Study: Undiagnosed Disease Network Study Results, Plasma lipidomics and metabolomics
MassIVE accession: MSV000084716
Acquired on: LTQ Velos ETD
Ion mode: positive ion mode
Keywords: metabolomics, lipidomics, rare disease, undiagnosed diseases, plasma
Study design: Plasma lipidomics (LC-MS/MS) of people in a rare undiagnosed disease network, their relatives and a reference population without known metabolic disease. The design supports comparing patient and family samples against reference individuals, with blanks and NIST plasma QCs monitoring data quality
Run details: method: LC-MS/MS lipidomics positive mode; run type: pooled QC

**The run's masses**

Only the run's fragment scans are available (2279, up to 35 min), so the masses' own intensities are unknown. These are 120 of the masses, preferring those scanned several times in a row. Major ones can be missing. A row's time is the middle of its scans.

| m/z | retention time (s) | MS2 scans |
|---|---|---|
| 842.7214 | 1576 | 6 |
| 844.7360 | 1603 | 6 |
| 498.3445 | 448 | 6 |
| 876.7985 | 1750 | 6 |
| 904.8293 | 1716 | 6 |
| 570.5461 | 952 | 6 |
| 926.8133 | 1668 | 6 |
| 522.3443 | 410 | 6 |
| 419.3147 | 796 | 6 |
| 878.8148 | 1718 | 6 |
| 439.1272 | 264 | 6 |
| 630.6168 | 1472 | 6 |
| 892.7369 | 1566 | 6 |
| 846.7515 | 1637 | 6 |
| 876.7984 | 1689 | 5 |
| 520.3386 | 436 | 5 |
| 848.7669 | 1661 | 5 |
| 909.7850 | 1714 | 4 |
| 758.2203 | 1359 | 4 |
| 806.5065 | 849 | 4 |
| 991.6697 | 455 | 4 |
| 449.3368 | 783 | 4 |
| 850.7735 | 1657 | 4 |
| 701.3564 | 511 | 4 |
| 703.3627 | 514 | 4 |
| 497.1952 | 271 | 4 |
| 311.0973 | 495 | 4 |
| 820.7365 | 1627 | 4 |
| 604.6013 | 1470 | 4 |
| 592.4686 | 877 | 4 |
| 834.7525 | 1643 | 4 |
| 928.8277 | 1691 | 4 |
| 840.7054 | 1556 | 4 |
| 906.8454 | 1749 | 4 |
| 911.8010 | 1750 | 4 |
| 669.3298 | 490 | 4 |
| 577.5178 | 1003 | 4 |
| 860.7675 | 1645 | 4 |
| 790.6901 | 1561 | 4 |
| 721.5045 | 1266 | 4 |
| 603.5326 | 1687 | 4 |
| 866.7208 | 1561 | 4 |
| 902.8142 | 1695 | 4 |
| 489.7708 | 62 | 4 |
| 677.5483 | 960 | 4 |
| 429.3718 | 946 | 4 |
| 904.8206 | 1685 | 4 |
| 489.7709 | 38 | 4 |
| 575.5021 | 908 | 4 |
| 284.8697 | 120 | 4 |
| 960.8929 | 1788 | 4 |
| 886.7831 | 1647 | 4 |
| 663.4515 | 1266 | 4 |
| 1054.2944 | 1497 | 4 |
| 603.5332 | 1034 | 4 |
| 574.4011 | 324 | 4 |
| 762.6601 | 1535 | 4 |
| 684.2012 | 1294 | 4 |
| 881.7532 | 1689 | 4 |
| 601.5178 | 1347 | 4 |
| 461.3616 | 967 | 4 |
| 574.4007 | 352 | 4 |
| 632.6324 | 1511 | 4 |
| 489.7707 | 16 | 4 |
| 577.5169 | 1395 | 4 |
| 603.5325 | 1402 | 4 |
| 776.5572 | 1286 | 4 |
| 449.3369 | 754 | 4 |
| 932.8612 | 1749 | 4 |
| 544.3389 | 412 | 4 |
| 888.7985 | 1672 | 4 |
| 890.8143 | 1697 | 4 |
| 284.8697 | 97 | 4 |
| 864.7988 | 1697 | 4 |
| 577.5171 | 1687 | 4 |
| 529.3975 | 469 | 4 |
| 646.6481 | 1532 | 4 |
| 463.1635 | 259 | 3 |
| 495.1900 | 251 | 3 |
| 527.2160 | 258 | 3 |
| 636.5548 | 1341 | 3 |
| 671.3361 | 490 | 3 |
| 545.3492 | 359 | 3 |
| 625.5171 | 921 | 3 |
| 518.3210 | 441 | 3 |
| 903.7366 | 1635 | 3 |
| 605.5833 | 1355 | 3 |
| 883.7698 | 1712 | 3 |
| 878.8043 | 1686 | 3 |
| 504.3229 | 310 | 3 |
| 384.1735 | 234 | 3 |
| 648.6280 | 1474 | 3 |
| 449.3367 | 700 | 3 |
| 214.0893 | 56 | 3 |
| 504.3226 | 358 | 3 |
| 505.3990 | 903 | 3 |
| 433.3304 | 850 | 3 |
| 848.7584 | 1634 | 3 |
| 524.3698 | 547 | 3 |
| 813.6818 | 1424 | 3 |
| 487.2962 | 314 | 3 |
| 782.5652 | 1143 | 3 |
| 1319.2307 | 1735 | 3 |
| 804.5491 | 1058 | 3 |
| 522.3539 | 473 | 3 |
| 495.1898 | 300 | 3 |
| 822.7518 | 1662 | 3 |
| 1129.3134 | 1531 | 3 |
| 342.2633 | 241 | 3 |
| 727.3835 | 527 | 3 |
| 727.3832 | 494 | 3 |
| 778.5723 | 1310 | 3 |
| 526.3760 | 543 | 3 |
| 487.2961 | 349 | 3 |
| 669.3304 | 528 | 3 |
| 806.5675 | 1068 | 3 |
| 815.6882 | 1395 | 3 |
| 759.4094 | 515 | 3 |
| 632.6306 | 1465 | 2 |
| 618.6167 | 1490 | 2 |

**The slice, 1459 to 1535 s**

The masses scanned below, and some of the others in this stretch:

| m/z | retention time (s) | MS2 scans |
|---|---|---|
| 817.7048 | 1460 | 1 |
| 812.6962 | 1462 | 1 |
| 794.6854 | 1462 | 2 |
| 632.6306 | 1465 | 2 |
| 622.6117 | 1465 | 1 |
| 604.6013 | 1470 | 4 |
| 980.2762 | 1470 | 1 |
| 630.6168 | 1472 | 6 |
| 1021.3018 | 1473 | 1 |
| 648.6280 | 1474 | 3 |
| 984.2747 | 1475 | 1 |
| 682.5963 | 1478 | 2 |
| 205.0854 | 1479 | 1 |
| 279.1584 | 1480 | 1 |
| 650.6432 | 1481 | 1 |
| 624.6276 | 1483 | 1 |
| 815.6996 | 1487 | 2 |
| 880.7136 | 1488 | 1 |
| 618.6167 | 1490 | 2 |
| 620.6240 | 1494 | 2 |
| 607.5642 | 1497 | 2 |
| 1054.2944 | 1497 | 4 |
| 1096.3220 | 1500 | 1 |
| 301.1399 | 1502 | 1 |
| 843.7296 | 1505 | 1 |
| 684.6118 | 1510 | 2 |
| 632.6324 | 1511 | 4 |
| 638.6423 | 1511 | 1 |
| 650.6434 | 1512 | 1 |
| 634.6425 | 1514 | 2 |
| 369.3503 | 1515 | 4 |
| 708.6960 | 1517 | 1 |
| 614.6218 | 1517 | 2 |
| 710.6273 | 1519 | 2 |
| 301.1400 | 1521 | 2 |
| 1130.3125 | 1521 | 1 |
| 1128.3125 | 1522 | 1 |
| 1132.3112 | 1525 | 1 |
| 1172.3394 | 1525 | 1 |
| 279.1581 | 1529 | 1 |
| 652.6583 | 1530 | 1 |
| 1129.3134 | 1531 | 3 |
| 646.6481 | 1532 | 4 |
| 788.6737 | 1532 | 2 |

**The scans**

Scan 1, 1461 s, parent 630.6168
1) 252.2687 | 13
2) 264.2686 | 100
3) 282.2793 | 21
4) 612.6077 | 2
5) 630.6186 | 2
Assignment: A weak lead: Cer 42:2;O2, C42H81NO3, [M+H-H2O]+. (p = 0.67).
Peak assignments: 252.2687 C17H34N+; 264.2686 C18H34N+; 282.2793 C18H36NO+; 630.6186 C42H80NO2+ precursor

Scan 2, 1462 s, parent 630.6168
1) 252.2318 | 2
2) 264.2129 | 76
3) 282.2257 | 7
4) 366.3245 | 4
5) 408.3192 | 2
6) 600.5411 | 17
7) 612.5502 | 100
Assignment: Tentative composition C42H80NO2+. This scan alone may not settle the call. Much of the strong signal is not assigned to this ion.

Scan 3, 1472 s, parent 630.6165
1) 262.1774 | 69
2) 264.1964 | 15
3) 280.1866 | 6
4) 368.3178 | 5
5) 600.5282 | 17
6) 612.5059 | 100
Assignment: Composition C42H80NO2+; not identified further. This scan alone may not settle the call. Much of the strong signal is not assigned to this ion.

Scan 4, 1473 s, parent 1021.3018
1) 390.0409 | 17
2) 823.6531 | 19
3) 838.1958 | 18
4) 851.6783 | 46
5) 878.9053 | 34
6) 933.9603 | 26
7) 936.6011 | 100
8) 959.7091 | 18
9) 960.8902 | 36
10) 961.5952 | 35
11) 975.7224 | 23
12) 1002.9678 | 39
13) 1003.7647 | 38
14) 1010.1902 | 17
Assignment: Tentative composition C47H54N2NaO22+. Another ion of the same compound would help confirm this.

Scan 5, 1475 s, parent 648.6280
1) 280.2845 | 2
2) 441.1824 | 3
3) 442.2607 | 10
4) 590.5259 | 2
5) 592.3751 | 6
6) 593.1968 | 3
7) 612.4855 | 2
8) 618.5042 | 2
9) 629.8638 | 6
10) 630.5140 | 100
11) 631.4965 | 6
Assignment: Tentative composition C42H82NO3+. This scan alone may not settle the call. Much of the strong signal is not assigned to this ion.

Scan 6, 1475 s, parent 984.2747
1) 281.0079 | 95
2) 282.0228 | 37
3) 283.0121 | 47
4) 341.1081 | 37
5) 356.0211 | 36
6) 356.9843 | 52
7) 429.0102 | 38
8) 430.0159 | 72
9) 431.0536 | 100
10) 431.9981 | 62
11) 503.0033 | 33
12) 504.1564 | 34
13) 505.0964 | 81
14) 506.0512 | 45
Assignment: Reads as siloxane background ion. This scan alone may not settle the call. (p = 0.93)

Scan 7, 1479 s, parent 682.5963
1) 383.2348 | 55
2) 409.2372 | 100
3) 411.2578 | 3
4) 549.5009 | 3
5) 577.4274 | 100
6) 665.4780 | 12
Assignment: Composition C41H80NO6+; not identified further. This scan alone may not settle the call. Much of the strong signal is not assigned to this ion.

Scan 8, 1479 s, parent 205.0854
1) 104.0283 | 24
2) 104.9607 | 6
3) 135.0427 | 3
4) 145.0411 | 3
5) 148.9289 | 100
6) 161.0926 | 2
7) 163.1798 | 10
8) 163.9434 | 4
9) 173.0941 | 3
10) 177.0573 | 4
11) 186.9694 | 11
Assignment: Tentative composition C12H13O3+. This scan alone may not settle the call. Much of the strong signal is not assigned to this ion.

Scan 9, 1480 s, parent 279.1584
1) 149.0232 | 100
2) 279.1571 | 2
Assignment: Likely formula C16H22O4 ([M+H]+, ion C16H23O4+). (p = 0.79).
Peak assignments: 149.0232 C8H5O3+ (loss of C8H18O); 279.1571 C16H23O4+ precursor
Structure candidates for C16H22O4 [M+H]+, most likely first: Dibutyl phthalate, CCCCOC(=O)c1ccccc1C(=O)OCCCC (0.27); Diisobutyl phthalate, CC(C)COC(=O)c1ccccc1C(=O)OCC(C)C (0.07); Octyl hydrogen phthalate, CCCCCCCCOC(=O)c1ccccc1C(=O)O (0.07); something else (0.59)

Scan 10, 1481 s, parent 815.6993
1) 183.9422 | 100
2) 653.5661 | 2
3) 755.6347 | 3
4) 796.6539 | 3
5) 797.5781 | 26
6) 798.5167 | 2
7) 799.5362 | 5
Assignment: Composition C47H96N2O6P+; not identified further. This scan alone may not settle the call. Much of the strong signal is not assigned to this ion.

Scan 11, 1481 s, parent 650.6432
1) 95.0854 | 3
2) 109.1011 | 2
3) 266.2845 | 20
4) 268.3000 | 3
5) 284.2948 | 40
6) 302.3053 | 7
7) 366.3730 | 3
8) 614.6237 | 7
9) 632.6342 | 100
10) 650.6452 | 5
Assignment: A weak lead: Cer 42:1;O2, C42H83NO3, [M+H]+. (p = 0.67).
Peak assignments: 266.2845 C18H36N+; 284.2948 C18H38NO+; 302.3053 C18H40NO2+; 614.6237 C42H80NO+ (loss of 2 H2O); 632.6342 C42H82NO2+ (loss of H2O); 650.6452 C42H84NO3+ precursor

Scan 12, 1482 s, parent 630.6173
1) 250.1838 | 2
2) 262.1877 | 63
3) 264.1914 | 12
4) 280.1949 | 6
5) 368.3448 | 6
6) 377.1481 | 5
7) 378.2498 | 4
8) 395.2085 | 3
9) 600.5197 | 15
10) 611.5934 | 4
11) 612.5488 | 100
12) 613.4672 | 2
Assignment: Composition C42H80NO2+; not identified further. This scan alone may not settle the call. Much of the strong signal is not assigned to this ion.

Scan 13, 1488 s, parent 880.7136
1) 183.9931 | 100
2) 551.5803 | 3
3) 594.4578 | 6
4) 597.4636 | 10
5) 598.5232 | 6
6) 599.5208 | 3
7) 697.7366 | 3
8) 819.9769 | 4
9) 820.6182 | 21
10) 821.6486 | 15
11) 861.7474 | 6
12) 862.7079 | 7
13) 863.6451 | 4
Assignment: Tentative composition C52H99NO7P+. This scan alone may not settle the call.

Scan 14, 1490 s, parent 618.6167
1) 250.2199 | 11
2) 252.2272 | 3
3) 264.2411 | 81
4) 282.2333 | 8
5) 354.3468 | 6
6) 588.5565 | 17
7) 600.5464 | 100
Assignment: Composition C41H80NO2+; not identified further. This scan alone may not settle the call. Much of the strong signal is not assigned to this ion.

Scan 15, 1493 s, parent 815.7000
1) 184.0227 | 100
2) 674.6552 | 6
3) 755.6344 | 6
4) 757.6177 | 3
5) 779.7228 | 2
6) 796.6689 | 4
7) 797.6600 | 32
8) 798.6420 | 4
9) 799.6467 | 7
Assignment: Composition C47H96N2O6P+; not identified further. This scan alone may not settle the call.

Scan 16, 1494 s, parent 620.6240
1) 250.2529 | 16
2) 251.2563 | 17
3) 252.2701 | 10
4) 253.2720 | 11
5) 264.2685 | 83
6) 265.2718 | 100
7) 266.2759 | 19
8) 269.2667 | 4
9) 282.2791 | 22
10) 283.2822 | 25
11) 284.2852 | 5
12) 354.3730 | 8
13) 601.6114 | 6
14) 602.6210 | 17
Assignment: Composition C41H80NO2+; not identified further. The selected precursor is its M+2 isotope peak.

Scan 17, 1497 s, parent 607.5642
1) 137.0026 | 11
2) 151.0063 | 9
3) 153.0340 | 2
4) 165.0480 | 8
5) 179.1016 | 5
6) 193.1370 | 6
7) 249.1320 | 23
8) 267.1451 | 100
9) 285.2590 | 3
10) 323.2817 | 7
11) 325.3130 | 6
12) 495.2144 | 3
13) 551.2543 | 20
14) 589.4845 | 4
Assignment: Composition C39H75O4+; not identified further. This scan alone may not settle the call.

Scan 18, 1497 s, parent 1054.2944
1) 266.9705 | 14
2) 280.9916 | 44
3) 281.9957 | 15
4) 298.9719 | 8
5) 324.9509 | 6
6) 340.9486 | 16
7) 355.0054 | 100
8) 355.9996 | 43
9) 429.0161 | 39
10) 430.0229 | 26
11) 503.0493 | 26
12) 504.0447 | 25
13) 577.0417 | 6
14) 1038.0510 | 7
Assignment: Reads as siloxane background ion. This scan alone may not settle the call. (p = 0.93)

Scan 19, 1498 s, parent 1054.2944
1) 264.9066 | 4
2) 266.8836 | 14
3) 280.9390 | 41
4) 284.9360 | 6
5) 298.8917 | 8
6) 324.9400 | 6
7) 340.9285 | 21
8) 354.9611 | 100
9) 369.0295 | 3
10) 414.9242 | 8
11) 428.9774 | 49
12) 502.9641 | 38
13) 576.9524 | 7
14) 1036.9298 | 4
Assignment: Reads as siloxane background ion. This scan alone may not settle the call. (p = 0.93)

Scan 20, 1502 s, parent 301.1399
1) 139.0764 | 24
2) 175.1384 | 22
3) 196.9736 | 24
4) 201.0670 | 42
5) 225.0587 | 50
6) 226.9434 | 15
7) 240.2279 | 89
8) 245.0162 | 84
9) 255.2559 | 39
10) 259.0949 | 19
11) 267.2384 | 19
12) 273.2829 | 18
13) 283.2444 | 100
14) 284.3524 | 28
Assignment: Tentative composition C16H22NaO4+.

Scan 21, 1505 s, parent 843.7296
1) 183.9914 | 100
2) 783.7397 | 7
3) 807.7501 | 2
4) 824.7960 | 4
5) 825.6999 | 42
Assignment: Likely the lipid SM 44:1;O2 (C49H99N2O6P, [M+H]+). This scan alone may not settle the call. (p = 0.81).
Peak assignments: 183.9914 C7H5O4P+•

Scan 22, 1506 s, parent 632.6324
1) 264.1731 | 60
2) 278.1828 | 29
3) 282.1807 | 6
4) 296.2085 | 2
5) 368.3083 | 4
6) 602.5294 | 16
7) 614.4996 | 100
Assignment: Tentative composition C42H82NO2+. This scan alone may not settle the call. Much of the strong signal is not assigned to this ion.

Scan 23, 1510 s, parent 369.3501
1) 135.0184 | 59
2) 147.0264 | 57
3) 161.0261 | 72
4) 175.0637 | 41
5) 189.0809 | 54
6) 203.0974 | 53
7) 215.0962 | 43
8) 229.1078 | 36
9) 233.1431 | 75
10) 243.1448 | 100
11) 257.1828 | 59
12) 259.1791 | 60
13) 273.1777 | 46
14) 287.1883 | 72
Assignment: Composition C27H45+; not identified further. This scan alone may not settle the call. Much of the strong signal is not assigned to this ion.

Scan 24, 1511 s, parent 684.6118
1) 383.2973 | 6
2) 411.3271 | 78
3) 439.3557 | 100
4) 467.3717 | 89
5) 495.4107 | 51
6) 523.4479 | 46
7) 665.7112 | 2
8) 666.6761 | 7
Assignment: Composition C41H82NO6+; not identified further. This scan alone may not settle the call. Much of the strong signal is not assigned to this ion.

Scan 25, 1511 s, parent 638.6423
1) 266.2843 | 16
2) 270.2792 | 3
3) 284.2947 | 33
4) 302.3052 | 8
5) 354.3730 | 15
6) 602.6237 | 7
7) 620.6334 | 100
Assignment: Likely the lipid Cer 41:0;O2 (C41H83NO3, [M+H]+). (p = 0.82).
Peak assignments: 266.2843 C18H36N+; 284.2947 C18H38NO+; 302.3052 C18H40NO2+; 354.3730 C23H48NO+; 602.6237 C41H80NO+ (loss of 2 H2O); 620.6334 C41H82NO2+ (loss of H2O)

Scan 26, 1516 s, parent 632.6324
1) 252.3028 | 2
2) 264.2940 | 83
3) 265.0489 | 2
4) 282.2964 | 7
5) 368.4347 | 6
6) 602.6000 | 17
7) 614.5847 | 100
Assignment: Tentative composition C42H82NO2+. This scan alone may not settle the call. Much of the strong signal is not assigned to this ion.

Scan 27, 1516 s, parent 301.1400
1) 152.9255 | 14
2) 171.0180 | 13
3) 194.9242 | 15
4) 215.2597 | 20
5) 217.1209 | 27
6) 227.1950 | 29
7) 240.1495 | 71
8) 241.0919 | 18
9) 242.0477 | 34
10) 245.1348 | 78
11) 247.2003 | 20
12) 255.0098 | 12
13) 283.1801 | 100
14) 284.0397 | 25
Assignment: Tentative composition C16H22NaO4+. This scan alone may not settle the call.

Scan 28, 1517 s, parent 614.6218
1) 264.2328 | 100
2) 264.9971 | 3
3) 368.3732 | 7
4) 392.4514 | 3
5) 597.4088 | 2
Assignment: Likely the lipid Cer 42:1;O2 (C42H83NO3, [M+H-2H2O]+). This scan alone may not settle the call. (p = 0.82).
Peak assignments: 264.2328 C17H30NO+

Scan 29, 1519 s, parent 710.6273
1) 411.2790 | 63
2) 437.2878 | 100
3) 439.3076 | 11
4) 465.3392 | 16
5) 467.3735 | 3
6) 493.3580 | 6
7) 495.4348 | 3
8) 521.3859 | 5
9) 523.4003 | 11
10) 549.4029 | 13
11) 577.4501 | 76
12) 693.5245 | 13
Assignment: Composition C43H84NO6+; not identified further. This scan alone may not settle the call. Much of the strong signal is not assigned to this ion.

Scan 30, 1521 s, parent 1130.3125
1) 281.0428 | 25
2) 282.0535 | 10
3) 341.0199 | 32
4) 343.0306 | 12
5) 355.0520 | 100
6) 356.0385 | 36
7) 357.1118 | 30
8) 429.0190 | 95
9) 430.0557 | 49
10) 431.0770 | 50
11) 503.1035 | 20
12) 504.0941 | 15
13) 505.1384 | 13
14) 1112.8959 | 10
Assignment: Reads as siloxane background ion. This scan alone may not settle the call. (p = 0.93)

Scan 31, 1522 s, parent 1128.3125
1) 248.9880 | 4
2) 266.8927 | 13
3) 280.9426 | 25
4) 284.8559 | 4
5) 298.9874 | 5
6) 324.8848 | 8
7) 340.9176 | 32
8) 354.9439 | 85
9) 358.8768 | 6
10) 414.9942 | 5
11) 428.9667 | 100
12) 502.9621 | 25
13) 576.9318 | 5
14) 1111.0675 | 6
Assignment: Reads as siloxane background ion. This scan alone may not settle the call. (p = 0.93)

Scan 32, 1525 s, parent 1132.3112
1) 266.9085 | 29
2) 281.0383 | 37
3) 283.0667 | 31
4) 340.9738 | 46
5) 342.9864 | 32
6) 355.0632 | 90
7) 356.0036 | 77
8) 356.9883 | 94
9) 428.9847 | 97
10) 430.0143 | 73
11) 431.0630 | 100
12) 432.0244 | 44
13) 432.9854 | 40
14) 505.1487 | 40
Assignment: Reads as siloxane background ion. This scan alone may not settle the call. (p = 0.93)

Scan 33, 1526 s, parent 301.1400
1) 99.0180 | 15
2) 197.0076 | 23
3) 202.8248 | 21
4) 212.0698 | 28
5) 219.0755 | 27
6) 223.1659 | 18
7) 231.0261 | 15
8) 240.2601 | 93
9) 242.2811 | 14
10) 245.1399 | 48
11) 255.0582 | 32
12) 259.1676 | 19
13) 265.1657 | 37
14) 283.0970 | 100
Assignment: Tentative composition C16H22NaO4+. This scan alone may not settle the call.

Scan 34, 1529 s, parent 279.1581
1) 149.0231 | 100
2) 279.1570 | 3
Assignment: Likely formula C16H22O4 ([M+H]+, ion C16H23O4+). (p = 0.79).
Peak assignments: 149.0231 C8H5O3+ (loss of C8H18O); 279.1570 C16H23O4+ precursor
Structure candidates for C16H22O4 [M+H]+, most likely first: Dibutyl phthalate, CCCCOC(=O)c1ccccc1C(=O)OCCCC (0.27); Diisobutyl phthalate, CC(C)COC(=O)c1ccccc1C(=O)OCC(C)C (0.07); Octyl hydrogen phthalate, CCCCCCCCOC(=O)c1ccccc1C(=O)O (0.06); something else (0.60)

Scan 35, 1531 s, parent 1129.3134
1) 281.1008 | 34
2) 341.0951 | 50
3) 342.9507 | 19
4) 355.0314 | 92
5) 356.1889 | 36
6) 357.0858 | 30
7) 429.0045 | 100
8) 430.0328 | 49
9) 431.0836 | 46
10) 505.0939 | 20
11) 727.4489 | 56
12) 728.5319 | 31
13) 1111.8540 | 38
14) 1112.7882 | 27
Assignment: Reads as siloxane background ion. This scan alone may not settle the call. (p = 0.93)

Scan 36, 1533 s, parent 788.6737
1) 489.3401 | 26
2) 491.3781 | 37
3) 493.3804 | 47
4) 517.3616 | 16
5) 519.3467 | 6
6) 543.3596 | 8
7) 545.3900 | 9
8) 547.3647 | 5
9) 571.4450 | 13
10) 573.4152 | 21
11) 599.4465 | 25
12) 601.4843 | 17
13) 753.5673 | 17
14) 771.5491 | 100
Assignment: Tentative composition C49H90NO6+. Much of the strong signal is not assigned to this ion.

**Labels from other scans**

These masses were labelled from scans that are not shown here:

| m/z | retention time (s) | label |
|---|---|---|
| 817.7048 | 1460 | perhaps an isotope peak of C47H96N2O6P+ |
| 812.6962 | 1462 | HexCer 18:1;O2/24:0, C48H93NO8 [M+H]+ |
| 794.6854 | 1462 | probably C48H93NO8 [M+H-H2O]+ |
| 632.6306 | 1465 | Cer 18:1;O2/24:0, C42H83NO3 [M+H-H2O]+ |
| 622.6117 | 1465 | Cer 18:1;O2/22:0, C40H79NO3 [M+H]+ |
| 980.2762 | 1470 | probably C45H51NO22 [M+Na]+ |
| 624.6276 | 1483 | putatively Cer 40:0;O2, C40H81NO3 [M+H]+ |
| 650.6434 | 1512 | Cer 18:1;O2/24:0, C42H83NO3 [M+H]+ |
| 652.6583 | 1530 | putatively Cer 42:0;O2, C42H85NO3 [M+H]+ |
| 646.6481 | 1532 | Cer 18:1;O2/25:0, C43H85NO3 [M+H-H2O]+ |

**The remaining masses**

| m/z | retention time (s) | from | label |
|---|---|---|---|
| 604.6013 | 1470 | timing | probably [M+H-H2O]+ of the molecule that gives 622.6117 (Cer 18:1;O2/22:0) |
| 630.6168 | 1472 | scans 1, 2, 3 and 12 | tentatively Cer 42:2;O2, C42H81NO3 [M+H-H2O]+ |
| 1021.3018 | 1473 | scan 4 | tentatively C47H54N2NaO22+ |
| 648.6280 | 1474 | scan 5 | tentatively C42H82NO3+ (the spectrum may be mixed) |
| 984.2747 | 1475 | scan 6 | probably a siloxane background ion |
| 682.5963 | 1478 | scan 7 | probably C41H80NO6+ (the spectrum may be mixed) |
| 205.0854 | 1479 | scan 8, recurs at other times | tentatively C12H13O3+ (the spectrum may be mixed) (perhaps background, or a peak's tail) |
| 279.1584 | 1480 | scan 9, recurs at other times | probably C16H22O4 [M+H]+ (perhaps background, or a peak's tail) |
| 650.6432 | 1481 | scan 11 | tentatively Cer 42:1;O2, C42H83NO3 [M+H]+ |
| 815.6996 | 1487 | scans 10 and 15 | probably C47H96N2O6P+ (the spectrum may be mixed) |
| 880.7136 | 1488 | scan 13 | tentatively C52H99NO7P+ |
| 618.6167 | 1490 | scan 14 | probably C41H80NO2+ (the spectrum may be mixed) |
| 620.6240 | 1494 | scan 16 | perhaps an isotope peak of C41H80NO2+ |
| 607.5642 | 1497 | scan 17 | probably C39H75O4+ |
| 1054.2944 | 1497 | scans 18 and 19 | probably a siloxane background ion |
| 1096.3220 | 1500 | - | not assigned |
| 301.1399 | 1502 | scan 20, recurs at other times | tentatively C16H22NaO4+ (perhaps background, or a peak's tail) |
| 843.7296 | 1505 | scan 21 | likely SM 44:1;O2, C49H99N2O6P [M+H]+ |
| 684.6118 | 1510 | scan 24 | probably C41H82NO6+ (the spectrum may be mixed) |
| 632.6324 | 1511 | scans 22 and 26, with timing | probably [M+H-H2O]+ of the molecule that gives 650.6434 (Cer 18:1;O2/24:0) |
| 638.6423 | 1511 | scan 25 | likely Cer 41:0;O2, C41H83NO3 [M+H]+ |
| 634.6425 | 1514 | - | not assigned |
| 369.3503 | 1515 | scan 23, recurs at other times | probably C27H45+ (the spectrum may be mixed) (perhaps background, or a peak's tail) |
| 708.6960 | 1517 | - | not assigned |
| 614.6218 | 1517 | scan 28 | likely Cer 42:1;O2, C42H83NO3 [M+H-2H2O]+ |
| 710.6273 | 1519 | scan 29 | probably C43H84NO6+ (the spectrum may be mixed) |
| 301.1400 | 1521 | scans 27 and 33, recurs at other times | tentatively C16H22NaO4+ (perhaps background, or a peak's tail) |
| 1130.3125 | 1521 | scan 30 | probably a siloxane background ion |
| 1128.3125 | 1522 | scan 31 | probably a siloxane background ion |
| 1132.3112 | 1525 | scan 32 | probably a siloxane background ion |
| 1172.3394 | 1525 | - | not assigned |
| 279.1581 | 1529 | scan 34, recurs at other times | probably C16H22O4 [M+H]+ (perhaps background, or a peak's tail) |
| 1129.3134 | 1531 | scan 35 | probably a siloxane background ion |
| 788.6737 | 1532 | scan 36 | tentatively C49H90NO6+ (the spectrum may be mixed) |

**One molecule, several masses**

- At 1465 s, 2 masses probably come from one molecule, Cer 18:1;O2/22:0 (C40H79NO3): 622.6117 [M+H]+ and 604.6013 [M+H-H2O]+.
- At 1512 s, 2 masses probably come from one molecule, Cer 18:1;O2/24:0 (C42H83NO3): 650.6434 [M+H]+ and 632.6324 [M+H-H2O]+.